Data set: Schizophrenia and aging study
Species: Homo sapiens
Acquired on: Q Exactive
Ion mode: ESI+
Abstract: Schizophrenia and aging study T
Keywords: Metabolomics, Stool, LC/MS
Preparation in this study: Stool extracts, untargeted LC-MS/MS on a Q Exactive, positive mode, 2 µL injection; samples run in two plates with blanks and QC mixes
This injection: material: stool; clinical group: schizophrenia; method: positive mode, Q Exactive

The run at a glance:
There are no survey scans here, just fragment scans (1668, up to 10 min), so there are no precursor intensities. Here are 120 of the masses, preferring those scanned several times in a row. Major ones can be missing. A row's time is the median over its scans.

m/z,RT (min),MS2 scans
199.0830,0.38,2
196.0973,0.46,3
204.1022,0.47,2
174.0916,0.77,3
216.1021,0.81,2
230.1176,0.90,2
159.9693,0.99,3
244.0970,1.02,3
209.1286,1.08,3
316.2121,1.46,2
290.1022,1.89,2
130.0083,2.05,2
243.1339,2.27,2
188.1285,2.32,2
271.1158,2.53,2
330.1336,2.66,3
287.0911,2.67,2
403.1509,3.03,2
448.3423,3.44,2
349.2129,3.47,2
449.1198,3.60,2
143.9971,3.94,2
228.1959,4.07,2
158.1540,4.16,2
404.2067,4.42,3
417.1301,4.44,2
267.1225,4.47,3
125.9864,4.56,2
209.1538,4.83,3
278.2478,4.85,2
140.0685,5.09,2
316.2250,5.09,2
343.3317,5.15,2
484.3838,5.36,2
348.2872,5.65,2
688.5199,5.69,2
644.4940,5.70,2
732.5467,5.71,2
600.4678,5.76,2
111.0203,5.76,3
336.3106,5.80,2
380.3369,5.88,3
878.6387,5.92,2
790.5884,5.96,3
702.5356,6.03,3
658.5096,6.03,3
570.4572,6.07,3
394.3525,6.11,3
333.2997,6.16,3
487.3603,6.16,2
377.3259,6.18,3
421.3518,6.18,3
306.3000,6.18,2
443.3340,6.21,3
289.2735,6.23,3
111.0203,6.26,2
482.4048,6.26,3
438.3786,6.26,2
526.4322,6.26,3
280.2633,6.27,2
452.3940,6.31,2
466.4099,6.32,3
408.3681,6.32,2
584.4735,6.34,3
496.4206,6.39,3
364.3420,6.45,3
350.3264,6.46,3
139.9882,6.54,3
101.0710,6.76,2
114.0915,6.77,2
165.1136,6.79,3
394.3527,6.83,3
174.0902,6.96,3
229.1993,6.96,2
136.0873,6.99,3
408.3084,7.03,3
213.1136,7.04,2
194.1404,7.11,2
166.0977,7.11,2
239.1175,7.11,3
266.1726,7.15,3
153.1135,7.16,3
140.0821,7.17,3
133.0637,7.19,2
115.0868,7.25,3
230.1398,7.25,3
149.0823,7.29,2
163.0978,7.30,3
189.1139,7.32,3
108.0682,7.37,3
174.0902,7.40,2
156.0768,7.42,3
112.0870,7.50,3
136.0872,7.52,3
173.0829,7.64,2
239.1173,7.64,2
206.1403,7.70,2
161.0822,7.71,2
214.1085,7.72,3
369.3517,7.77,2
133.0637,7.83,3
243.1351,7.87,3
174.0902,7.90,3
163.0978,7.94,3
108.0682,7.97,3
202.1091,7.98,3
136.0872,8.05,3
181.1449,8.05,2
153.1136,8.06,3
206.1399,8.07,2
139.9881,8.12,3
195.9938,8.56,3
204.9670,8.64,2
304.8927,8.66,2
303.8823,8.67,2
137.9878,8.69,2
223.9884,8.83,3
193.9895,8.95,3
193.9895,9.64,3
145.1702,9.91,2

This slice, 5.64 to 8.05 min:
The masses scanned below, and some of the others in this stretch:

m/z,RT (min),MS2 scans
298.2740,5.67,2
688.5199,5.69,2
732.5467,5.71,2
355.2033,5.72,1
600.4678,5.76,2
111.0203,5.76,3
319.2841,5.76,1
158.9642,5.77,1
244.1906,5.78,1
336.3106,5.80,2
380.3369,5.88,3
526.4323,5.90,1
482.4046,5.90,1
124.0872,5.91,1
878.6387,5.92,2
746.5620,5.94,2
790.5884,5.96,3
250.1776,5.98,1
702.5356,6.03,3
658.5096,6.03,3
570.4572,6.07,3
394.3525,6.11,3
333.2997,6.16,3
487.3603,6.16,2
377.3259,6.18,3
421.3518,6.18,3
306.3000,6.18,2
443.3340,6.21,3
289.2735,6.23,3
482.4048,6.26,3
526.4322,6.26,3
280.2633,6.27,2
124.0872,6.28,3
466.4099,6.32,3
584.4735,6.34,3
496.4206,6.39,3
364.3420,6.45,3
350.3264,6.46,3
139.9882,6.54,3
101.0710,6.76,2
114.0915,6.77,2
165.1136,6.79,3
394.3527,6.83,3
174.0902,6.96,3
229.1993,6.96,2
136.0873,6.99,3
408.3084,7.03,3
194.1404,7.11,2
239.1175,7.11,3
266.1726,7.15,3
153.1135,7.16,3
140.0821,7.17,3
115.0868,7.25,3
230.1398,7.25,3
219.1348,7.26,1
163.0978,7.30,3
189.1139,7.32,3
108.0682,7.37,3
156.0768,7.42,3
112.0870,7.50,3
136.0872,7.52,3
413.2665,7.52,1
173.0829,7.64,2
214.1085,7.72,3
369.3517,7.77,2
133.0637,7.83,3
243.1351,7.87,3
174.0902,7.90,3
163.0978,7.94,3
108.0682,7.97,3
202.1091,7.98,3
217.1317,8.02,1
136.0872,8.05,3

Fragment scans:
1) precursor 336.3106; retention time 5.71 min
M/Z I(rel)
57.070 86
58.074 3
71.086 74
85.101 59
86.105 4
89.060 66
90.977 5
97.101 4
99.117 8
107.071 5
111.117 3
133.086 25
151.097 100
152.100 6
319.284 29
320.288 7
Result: Likely Triethylene Glycol Monododecyl Ether, CCCCCCCCCCCCOCCOCCOCCO or a close isomer (C18H38O4, [M+NH4]+). Likely class: Organooxygen compounds.
Fragment ions:
57.070 = C4H9+
71.086 = C5H11+
85.101 = C6H13+
99.117 = C7H15+
107.071 = C4H11O3+
151.097 = C6H15O4+ loss of C12H27N
319.284 = C18H39O4+ loss of NH3

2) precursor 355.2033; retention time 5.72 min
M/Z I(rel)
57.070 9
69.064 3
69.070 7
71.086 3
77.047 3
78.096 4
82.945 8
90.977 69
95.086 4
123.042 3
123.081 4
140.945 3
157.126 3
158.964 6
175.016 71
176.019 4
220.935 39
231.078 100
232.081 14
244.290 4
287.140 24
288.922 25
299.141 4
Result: Best ion formula, uncertain: C21H32KO2+. This ion alone may not settle the call.
Fragment ions:
57.070 = C4H9+
69.070 = C5H9+
95.086 = C7H11+
175.016 = C8H8KO2+ loss of C13H24
231.078 = C12H16KO2+ loss of C9H16
287.140 = C16H24KO2+ loss of C5H8
299.141 = C17H24KO2+ loss of C4H8

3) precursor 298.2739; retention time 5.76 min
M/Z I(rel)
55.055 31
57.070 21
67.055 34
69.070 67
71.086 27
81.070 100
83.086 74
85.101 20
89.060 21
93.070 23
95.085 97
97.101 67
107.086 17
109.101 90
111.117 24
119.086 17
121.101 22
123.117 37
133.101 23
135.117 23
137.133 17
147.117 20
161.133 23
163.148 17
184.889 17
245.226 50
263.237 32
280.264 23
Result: Composition C18H36NO2+; not identified further.
Fragment ions:
55.055 = C4H7+
57.070 = C4H9+
67.055 = C5H7+
69.070 = C5H9+
71.086 = C5H11+
81.070 = C6H9+
83.086 = C6H11+
85.101 = C6H13+
93.070 = C7H9+
95.085 = C7H11+
97.101 = C7H13+
107.086 = C8H11+
109.101 = C8H13+ loss of C10H23NO2
111.117 = C8H15+ loss of C10H21NO2
119.086 = C9H11+
121.101 = C9H13+
123.117 = C9H15+ loss of C9H21NO2
133.101 = C10H13+
135.117 = C10H15+
137.133 = C10H17+ loss of C8H19NO2
147.117 = C11H15+
161.133 = C12H17+
163.148 = C12H19+
245.226 = C18H29+ loss of 2 H2O + NH3
263.237 = C18H31O+ loss of H2O + NH3
280.264 = C18H34NO+ loss of H2O

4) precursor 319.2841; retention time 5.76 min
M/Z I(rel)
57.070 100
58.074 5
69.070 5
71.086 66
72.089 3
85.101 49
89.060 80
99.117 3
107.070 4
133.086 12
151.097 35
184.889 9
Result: Comes out with scan 1, and the two masses fit one molecule, C18H38O4, as [M+NH4]+ there and [M+H]+ here. [M+H]+ of Triethylene Glycol Monododecyl Ether (C18H38O4); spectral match. CCCCCCCCCCCCOCCOCCOCCO Chain isomers are possible.
Fragment ions:
57.070 = C4H9+
69.070 = C5H9+
71.086 = C5H11+
85.101 = C6H13+
151.097 = C6H15O4+ loss of C12H24

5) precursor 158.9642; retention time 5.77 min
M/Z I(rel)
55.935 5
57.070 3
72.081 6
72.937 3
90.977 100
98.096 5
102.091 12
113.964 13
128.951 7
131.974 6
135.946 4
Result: Likely salt cluster ion.

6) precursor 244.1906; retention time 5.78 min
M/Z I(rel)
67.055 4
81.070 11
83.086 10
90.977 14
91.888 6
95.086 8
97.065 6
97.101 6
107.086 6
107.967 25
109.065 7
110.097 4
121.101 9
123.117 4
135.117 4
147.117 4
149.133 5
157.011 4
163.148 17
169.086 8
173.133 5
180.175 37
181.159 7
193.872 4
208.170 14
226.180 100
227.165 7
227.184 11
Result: Likely formula C13H25NO3 ([M+H]+, ion C13H26NO3+).
Fragment ions:
81.070 = C6H9+ loss of C7H17NO3
83.086 = C6H11+ loss of C7H15NO3
95.086 = C7H11+ loss of C6H15NO3
97.065 = C6H9O+ loss of C7H17NO2
97.101 = C7H13+ loss of C6H13NO3
107.086 = C8H11+
109.065 = C7H9O+
110.097 = C7H12N+ loss of C6H14O3
121.101 = C9H13+
135.117 = C10H15+
147.117 = C11H15+
149.133 = C11H17+
163.148 = C12H19+
173.133 = C13H17+
180.175 = C12H22N+ loss of CH2O2 + H2O
181.159 = C12H21O+ loss of CH5NO2
208.170 = C13H22NO+ loss of 2 H2O
226.180 = C13H24NO2+ loss of H2O
227.165 = C13H23O3+ loss of NH3
Possible structures for C13H25NO3 [M+H]+ (probability):
13-amino-13-oxotridecanoic acid, NC(=O)CCCCCCCCCCCC(=O)O (in silico): 13%
N-Undecanoylglycine, CCCCCCCCCCC(=O)NCC(=O)O: 5%
something else: 82%

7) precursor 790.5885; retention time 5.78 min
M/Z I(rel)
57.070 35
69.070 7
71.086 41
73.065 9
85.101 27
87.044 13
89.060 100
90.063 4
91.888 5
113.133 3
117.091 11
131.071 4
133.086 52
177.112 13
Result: Likely formula C39H80O14 ([M+NH4]+, ion C39H84NO14+).
Fragment ions:
57.070 = C4H9+
69.070 = C5H9+
71.086 = C5H11+
73.065 = C4H9O+
85.101 = C6H13+
87.044 = C4H7O2+
89.060 = C4H9O2+
117.091 = C6H13O2+
131.071 = C6H11O3+
133.086 = C6H13O3+
177.112 = C8H17O4+
Possible structures for C39H80O14 [M+NH4]+ (probability):
CCCCCCCCCCCCCOCCOCCOCCOCCOCCOCCOCCOCCOCCOCCOCCOCCOCCO: 26%
CC(C)CCCCCCCCCCOCCOCCOCCOCCOCCOCCOCCOCCOCCOCCOCCOCCOCCO: 5%
something else: 69%

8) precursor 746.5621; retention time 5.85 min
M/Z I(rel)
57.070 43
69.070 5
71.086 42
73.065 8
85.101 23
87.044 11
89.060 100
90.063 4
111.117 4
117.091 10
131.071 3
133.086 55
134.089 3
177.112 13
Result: Likely formula C37H76O13 ([M+NH4]+, ion C37H80NO13+).
Fragment ions:
57.070 = C4H9+
69.070 = C5H9+
71.086 = C5H11+
73.065 = C4H9O+
85.101 = C6H13+
87.044 = C4H7O2+
89.060 = C4H9O2+
117.091 = C6H13O2+
133.086 = C6H13O3+
177.112 = C8H17O4+

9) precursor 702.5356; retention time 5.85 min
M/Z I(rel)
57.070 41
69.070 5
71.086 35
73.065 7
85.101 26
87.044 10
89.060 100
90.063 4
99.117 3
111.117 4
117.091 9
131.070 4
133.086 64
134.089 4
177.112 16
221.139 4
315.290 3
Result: Likely formula C35H72O12 ([M+NH4]+, ion C35H76NO12+).
Fragment ions:
57.070 = C4H9+
69.070 = C5H9+
71.086 = C5H11+
73.065 = C4H9O+
85.101 = C6H13+
87.044 = C4H7O2+
89.060 = C4H9O2+
117.091 = C6H13O2+
133.086 = C6H13O3+
177.112 = C8H17O4+
221.139 = C10H21O5+

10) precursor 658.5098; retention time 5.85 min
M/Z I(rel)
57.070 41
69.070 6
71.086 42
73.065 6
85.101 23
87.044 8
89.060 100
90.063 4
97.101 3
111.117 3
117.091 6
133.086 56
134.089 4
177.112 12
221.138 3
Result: Tentatively C13-Alcohol-10-ethoxylate, CCCCCCCCCCCCCOCCOCCOCCOCCOCCOCCOCCOCCOCCOCCO or a related isomer (C33H68O11, [M+NH4]+). Likely class: Organooxygen compounds.
Fragment ions:
57.070 = C4H9+
69.070 = C5H9+
71.086 = C5H11+
73.065 = C4H9O+
85.101 = C6H13+
87.044 = C4H7O2+
89.060 = C4H9O2+
117.091 = C6H13O2+
133.086 = C6H13O3+
177.112 = C8H17O4+
Possible structures for C33H68O11 [M+NH4]+ (probability):
C13-Alcohol-10-ethoxylate, CCCCCCCCCCCCCOCCOCCOCCOCCOCCOCCOCCOCCOCCOCCO: 38%
CC(C)CCCCCCCCCCOCCOCCOCCOCCOCCOCCOCCOCCOCCOCCO: 4%
something else: 58%

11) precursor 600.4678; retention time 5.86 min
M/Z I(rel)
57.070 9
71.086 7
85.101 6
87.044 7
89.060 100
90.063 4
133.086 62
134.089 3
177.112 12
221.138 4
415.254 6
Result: C30H62O10, seen as [M+NH4]+. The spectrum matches Polidocanol, CCCCCCCCCCCCOCCOCCOCCOCCOCCOCCOCCOCCOCCO (MSI level 2). Branching and double-bond position are not determined by this spectrum. Compound class: Organic oxygen compounds / Organooxygen compounds.
Fragment ions:
57.070 = C4H9+
71.086 = C5H11+
85.101 = C6H13+
89.060 = C4H9O2+
133.086 = C6H13O3+
177.112 = C8H17O4+

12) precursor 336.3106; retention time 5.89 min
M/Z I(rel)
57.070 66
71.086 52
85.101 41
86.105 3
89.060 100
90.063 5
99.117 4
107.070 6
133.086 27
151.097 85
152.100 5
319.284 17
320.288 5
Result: Likely Triethylene Glycol Monododecyl Ether, CCCCCCCCCCCCOCCOCCOCCO or a close isomer (C18H38O4, [M+NH4]+). Likely class: Organooxygen compounds.
Fragment ions:
57.070 = C4H9+
71.086 = C5H11+
85.101 = C6H13+
99.117 = C7H15+
107.070 = C4H11O3+
151.097 = C6H15O4+ loss of C12H27N
319.284 = C18H39O4+ loss of NH3

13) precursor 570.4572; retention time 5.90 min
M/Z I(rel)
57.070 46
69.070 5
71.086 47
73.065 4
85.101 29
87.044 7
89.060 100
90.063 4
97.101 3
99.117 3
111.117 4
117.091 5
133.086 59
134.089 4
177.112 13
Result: Tentatively CCCCCCCCCCCCCOCCOCCOCCOCCOCCOCCOCCOCCO or a related isomer (C29H60O9, [M+NH4]+). Likely class: Organooxygen compounds.
Fragment ions:
57.070 = C4H9+
69.070 = C5H9+
71.086 = C5H11+
85.101 = C6H13+
87.044 = C4H7O2+
89.060 = C4H9O2+
117.091 = C6H13O2+
133.086 = C6H13O3+
177.112 = C8H17O4+
Possible structures for C29H60O9 [M+NH4]+ (probability):
CCCCCCCCCCCCCOCCOCCOCCOCCOCCOCCOCCOCCO: 41%
CC(C)CCCCCCCCCCOCCOCCOCCOCCOCCOCCOCCOCCO: 10%
something else: 49%

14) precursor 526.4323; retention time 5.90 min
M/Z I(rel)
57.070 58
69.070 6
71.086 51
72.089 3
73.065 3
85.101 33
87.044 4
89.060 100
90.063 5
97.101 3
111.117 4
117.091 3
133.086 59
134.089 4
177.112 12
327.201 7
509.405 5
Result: Tentatively CCCCCCCCCCCCCOCCOCCOCCOCCOCCOCCOCCO or a related isomer (C27H56O8, [M+NH4]+). Likely class: Organooxygen compounds.
Fragment ions:
57.070 = C4H9+
69.070 = C5H9+
71.086 = C5H11+
85.101 = C6H13+
87.044 = C4H7O2+
327.201 = C14H31O8+ loss of C13H29N
509.405 = C27H57O8+ loss of NH3

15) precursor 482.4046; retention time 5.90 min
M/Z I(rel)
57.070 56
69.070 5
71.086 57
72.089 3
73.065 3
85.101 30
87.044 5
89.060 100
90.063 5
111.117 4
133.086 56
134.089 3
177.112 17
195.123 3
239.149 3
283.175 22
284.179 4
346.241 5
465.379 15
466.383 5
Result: Likely formula C25H52O7 ([M+NH4]+, ion C25H56NO7+). Likely class: Organooxygen compounds.
Fragment ions:
57.070 = C4H9+
69.070 = C5H9+
71.086 = C5H11+
85.101 = C6H13+
87.044 = C4H7O2+
283.175 = C12H27O7+ loss of C13H29N
465.379 = C25H53O7+ loss of NH3

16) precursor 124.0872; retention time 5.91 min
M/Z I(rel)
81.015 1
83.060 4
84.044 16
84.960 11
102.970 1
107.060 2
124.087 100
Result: Best ion formula, uncertain: C6H10N3+.

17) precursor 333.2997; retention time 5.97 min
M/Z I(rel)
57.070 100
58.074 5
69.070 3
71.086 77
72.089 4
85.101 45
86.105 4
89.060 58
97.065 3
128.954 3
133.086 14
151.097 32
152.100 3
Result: Tentatively 2-[2-(2-tridecoxyethoxy)ethoxy]ethanol, CCCCCCCCCCCCCOCCOCCOCCO or a related isomer (C19H40O4, [M+H]+). Likely class: Organooxygen compounds.
Fragment ions:
57.070 = C4H9+
71.086 = C5H11+
85.101 = C6H13+
151.097 = C6H15O4+ loss of C13H26

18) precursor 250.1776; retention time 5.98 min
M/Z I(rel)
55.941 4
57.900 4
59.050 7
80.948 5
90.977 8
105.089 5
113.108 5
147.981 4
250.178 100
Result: Composition C13H25NNaO2+; not identified further. This ion alone may not settle the call.

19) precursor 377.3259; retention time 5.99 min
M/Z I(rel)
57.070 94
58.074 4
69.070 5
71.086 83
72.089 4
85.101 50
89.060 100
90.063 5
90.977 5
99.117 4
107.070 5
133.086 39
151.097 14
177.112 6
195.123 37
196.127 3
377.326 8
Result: Tentatively 2-[2-[2-(2-tridecoxyethoxy)ethoxy]ethoxy]ethanol, CCCCCCCCCCCCCOCCOCCOCCOCCO or a related isomer (C21H44O5, [M+H]+). Likely class: Organooxygen compounds.
Fragment ions:
57.070 = C4H9+
69.070 = C5H9+
71.086 = C5H11+
85.101 = C6H13+
107.070 = C4H11O3+
151.097 = C6H15O4+
195.123 = C8H19O5+ loss of C13H26
377.326 = precursor

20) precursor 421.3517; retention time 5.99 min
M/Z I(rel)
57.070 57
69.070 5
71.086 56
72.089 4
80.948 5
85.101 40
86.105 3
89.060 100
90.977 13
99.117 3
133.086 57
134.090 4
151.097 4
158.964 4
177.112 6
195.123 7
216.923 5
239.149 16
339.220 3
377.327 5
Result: Likely formula C23H48O6 ([M+H]+, ion C23H49O6+).
Fragment ions:
57.070 = C4H9+
69.070 = C5H9+
71.086 = C5H11+
85.101 = C6H13+
195.123 = C8H19O5+
239.149 = C10H23O6+ loss of C13H26
377.327 = C21H45O5+ loss of C2H4O
Possible structures for C23H48O6 [M+H]+ (probability):
2-[2-[2-[2-(2-tridecoxyethoxy)ethoxy]ethoxy]ethoxy]ethanol, CCCCCCCCCCCCCOCCOCCOCCOCCOCCO: 48%
something else: 52%

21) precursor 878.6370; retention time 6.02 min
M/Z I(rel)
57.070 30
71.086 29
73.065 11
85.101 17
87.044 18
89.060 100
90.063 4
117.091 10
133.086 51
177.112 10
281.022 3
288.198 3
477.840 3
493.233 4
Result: Tentatively CCCCCCCCCCCCCOCCOCCOCCOCCOCCOCCOCCOCCOCCOCCOCCOCCOCCOCCOCCO or a related isomer (C43H88O16, [M+NH4]+).
Fragment ions:
57.070 = C4H9+
71.086 = C5H11+
73.065 = C4H9O+
85.101 = C6H13+
87.044 = C4H7O2+
89.060 = C4H9O2+
117.091 = C6H13O2+
133.086 = C6H13O3+
177.112 = C8H17O4+
Possible structures for C43H88O16 [M+NH4]+ (probability):
CCCCCCCCCCCCCOCCOCCOCCOCCOCCOCCOCCOCCOCCOCCOCCOCCOCCOCCOCCO: 28%
CC(C)CCCCCCCCCCOCCOCCOCCOCCOCCOCCOCCOCCOCCOCCOCCOCCOCCOCCOCCO: 7%
something else: 65%

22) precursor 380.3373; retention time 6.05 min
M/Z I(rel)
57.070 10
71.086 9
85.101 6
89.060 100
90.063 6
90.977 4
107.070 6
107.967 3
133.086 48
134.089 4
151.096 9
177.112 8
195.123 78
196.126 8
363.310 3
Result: Tentatively 3,6,9,12-Tetraoxatetracosan-1-ol, CCCCCCCCCCCCOCCOCCOCCOCCO or a related isomer (C20H42O5, [M+NH4]+). Likely class: Organooxygen compounds.
Fragment ions:
57.070 = C4H9+
71.086 = C5H11+
85.101 = C6H13+
107.070 = C4H11O3+
151.096 = C6H15O4+
195.123 = C8H19O5+ loss of C12H27N

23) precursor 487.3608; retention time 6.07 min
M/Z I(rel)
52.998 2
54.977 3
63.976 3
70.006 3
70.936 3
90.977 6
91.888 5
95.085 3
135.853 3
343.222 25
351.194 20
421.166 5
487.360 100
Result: Composition C25H52NaO7+; not identified further. This ion alone may not settle the call.

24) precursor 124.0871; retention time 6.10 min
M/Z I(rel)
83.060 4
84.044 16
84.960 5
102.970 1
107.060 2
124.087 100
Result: Best ion formula, uncertain: C6H10N3+.

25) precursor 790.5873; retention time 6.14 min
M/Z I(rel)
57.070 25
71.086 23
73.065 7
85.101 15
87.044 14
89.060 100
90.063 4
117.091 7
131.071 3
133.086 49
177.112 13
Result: Likely formula C39H80O14 ([M+NH4]+, ion C39H84NO14+). Likely class: Organooxygen compounds.
Fragment ions:
57.070 = C4H9+
71.086 = C5H11+
73.065 = C4H9O+
85.101 = C6H13+
87.044 = C4H7O2+
89.060 = C4H9O2+
117.091 = C6H13O2+
133.086 = C6H13O3+
177.112 = C8H17O4+
Possible structures for C39H80O14 [M+NH4]+ (probability):
CCCCCCCCCCCCCOCCOCCOCCOCCOCCOCCOCCOCCOCCOCCOCCOCCOCCO: 26%
CC(C)CCCCCCCCCCOCCOCCOCCOCCOCCOCCOCCOCCOCCOCCOCCOCCOCCO: 5%
something else: 69%

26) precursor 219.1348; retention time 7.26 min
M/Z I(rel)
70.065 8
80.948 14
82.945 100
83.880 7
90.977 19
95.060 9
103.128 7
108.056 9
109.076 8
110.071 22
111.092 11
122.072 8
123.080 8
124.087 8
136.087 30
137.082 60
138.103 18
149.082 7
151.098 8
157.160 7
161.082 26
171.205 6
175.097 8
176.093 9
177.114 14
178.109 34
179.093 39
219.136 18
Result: Best ion formula, uncertain: C10H15N6+. This ion alone may not settle the call.
Fragment ions:
70.065 = C4H8N+ loss of C6H7N5
95.060 = C5H7N2+ loss of C5H8N4
108.056 = C5H6N3+ loss of C5H9N3
109.076 = C6H9N2+ loss of C4H6N4
110.071 = C5H8N3+ loss of C5H7N3
111.092 = C6H11N2+ loss of C4H4N4
122.072 = C6H8N3+ loss of C4H7N3
124.087 = C6H10N3+ loss of C4H5N3
136.087 = C7H10N3+ loss of C3H5N3
137.082 = C6H9N4+ loss of C4H6N2
138.103 = C7H12N3+ loss of C3H3N3
149.082 = C7H9N4+ loss of C3H6N2
151.098 = C7H11N4+ loss of C3H4N2
161.082 = C8H9N4+ loss of C2H6N2
175.097 = C9H11N4+ loss of CH4N2
176.093 = C8H10N5+ loss of C2H5N
178.109 = C8H12N5+ loss of C2H3N
219.136 = precursor

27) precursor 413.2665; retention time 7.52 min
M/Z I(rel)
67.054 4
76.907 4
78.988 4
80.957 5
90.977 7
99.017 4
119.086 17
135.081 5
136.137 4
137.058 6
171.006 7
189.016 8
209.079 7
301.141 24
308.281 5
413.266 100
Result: Tentatively Diisooctyl phthalate, CC(C)CCCCCOC(=O)c1ccccc1C(=O)OCCCCCC(C)C or a related isomer (C24H38O4, [M+Na]+). Likely class: Benzene and substituted derivatives.
Fragment ions:
67.054 = C5H7+
119.086 = C9H11+
135.081 = C9H11O+
137.058 = C6H10NaO2+
189.016 = C8H6NaO4+
209.079 = C9H14NaO4+
301.141 = C16H22NaO4+ loss of C8H16
413.266 = precursor

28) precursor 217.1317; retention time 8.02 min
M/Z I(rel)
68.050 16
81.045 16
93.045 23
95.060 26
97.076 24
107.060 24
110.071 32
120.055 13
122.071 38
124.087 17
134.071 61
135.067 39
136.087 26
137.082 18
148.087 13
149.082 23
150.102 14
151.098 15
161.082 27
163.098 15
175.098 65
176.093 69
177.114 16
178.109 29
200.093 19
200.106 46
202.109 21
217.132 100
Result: Losses from the precursor: NH3 to 200.106. Fragments with one fitting formula: 163.098 C8H11N4+, 161.082 C8H9N4+, 151.098 C7H11N4+, 150.102 C8H12N3+, 149.082 C7H9N4+, 148.087 C8H10N3+, 124.087 C6H10N3+, 107.060 C6H7N2+, 97.076 C5H9N2+, 95.060 C5H7N2+, 93.045 C5H5N2+, 81.045 C4H5N2+, 68.050 C4H6N+. No confident formula. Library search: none.

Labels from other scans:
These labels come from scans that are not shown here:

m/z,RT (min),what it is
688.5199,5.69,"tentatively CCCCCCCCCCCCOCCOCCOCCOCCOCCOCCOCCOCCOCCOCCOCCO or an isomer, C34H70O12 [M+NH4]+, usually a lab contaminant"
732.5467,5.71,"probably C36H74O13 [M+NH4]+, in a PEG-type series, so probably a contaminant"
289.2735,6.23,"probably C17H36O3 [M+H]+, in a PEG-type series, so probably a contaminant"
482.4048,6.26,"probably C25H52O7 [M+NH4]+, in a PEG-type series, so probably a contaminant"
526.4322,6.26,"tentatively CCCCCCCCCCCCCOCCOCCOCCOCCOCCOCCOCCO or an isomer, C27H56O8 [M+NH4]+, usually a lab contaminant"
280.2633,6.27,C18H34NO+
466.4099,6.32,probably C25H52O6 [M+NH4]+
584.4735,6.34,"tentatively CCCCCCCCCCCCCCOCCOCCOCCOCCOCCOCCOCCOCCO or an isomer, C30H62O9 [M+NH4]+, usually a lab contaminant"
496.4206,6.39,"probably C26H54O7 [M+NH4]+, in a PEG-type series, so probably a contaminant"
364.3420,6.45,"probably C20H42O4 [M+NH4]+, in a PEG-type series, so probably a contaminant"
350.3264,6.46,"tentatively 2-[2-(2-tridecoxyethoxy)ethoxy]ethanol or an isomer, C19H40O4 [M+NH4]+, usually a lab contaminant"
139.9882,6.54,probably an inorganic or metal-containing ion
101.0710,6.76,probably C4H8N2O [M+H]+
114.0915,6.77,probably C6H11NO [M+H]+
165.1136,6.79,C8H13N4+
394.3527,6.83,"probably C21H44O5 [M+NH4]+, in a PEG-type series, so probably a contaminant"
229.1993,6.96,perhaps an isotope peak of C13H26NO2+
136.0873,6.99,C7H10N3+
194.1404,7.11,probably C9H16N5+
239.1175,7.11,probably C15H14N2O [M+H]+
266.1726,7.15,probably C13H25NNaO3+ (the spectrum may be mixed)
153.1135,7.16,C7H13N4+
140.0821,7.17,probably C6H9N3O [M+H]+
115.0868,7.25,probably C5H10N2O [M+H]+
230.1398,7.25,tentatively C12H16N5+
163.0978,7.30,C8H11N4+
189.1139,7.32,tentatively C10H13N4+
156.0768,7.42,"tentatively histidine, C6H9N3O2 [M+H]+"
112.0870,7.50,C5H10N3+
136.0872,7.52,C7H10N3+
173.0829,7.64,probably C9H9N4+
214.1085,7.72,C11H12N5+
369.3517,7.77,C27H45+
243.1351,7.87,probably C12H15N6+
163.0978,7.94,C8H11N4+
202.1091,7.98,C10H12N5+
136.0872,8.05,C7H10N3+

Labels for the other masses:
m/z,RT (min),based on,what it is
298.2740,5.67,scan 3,C18H36NO2+
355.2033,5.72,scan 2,tentatively C21H32KO2+
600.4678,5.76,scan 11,"putatively Polidocanol or an isomer, C30H62O10 [M+NH4]+, usually a lab contaminant"
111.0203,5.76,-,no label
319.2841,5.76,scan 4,"putatively Triethylene Glycol Monododecyl Ether or an isomer, C18H38O4 [M+H]+, usually a lab contaminant"
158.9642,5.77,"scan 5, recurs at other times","probably a salt cluster ion (perhaps background, or a peak's tail)"
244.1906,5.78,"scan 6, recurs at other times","probably C13H25NO3 [M+H]+ (perhaps background, or a peak's tail)"
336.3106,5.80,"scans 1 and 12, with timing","probably [M+NH4]+ of the molecule that gives 319.2841 (putatively Triethylene Glycol Monododecyl Ether or an isomer), usually a lab contaminant"
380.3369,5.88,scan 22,"tentatively 3,6,9,12-Tetraoxatetracosan-1-ol or an isomer, C20H42O5 [M+NH4]+, usually a lab contaminant"
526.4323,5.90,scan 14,"tentatively CCCCCCCCCCCCCOCCOCCOCCOCCOCCOCCOCCO or an isomer, C27H56O8 [M+NH4]+, usually a lab contaminant"
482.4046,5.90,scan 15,"probably C25H52O7 [M+NH4]+, in a PEG-type series, so probably a contaminant"
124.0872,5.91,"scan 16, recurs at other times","tentatively C6H10N3+ (perhaps background, or a peak's tail)"
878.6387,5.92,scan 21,"tentatively CCCCCCCCCCCCCOCCOCCOCCOCCOCCOCCOCCOCCOCCOCCOCCOCCOCCOCCOCCO or an isomer, C43H88O16 [M+NH4]+, usually a lab contaminant"
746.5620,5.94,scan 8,probably C37H76O13 [M+NH4]+
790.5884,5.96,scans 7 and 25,probably C39H80O14 [M+NH4]+
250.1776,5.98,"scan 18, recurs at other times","probably C13H25NNaO2+ (perhaps background, or a peak's tail)"
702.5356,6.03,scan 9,probably C35H72O12 [M+NH4]+
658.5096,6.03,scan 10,"tentatively C13-Alcohol-10-ethoxylate or an isomer, C33H68O11 [M+NH4]+, usually a lab contaminant"
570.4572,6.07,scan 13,"tentatively CCCCCCCCCCCCCOCCOCCOCCOCCOCCOCCOCCOCCO or an isomer, C29H60O9 [M+NH4]+, usually a lab contaminant"
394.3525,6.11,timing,"probably [M+NH4]+ of the molecule that gives 377.3259 (C21H44O5), usually a lab contaminant"
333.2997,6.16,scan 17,"tentatively 2-[2-(2-tridecoxyethoxy)ethoxy]ethanol or an isomer, C19H40O4 [M+H]+, usually a lab contaminant"
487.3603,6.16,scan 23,probably C25H52NaO7+
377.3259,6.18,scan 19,"tentatively 2-[2-[2-(2-tridecoxyethoxy)ethoxy]ethoxy]ethanol or an isomer, C21H44O5 [M+H]+, usually a lab contaminant"
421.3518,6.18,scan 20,"probably C23H48O6 [M+H]+, in a PEG-type series, so probably a contaminant"
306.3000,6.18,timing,"probably [M+NH4]+ of the molecule that gives 289.2735 (C17H36O3), in a PEG-type series, so probably a contaminant"
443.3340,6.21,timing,"probably [M+Na]+ of the molecule that gives 421.3518 (C23H48O6), in a PEG-type series, so probably a contaminant"
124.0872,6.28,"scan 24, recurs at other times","tentatively C6H10N3+ (perhaps background, or a peak's tail)"
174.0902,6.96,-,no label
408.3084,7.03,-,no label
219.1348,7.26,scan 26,tentatively C10H15N6+
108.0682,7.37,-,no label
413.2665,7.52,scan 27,"tentatively Diisooctyl phthalate or an isomer, C24H38O4 [M+Na]+, usually a lab contaminant"
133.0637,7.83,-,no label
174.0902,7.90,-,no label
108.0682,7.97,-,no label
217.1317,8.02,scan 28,no label

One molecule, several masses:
- At 5.76 min, 2 masses probably come from one molecule, putatively Triethylene Glycol Monododecyl Ether or an isomer (C18H38O4), usually a lab contaminant: 319.2841 [M+H]+ and 336.3106 [M+NH4]+.
- At 6.18 min, 2 masses probably come from one molecule, tentatively 2-[2-[2-(2-tridecoxyethoxy)ethoxy]ethoxy]ethanol or an isomer (C21H44O5), usually a lab contaminant: 377.3259 [M+H]+ and 394.3525 [M+NH4]+.
- At 6.18 min, 2 masses probably come from one molecule, C23H48O6, in a PEG-type series, so probably a contaminant: 421.3518 [M+H]+ and 443.3340 [M+Na]+.
- At 6.23 min, 2 masses probably come from one molecule, C17H36O3, in a PEG-type series, so probably a contaminant: 289.2735 [M+H]+ and 306.3000 [M+NH4]+.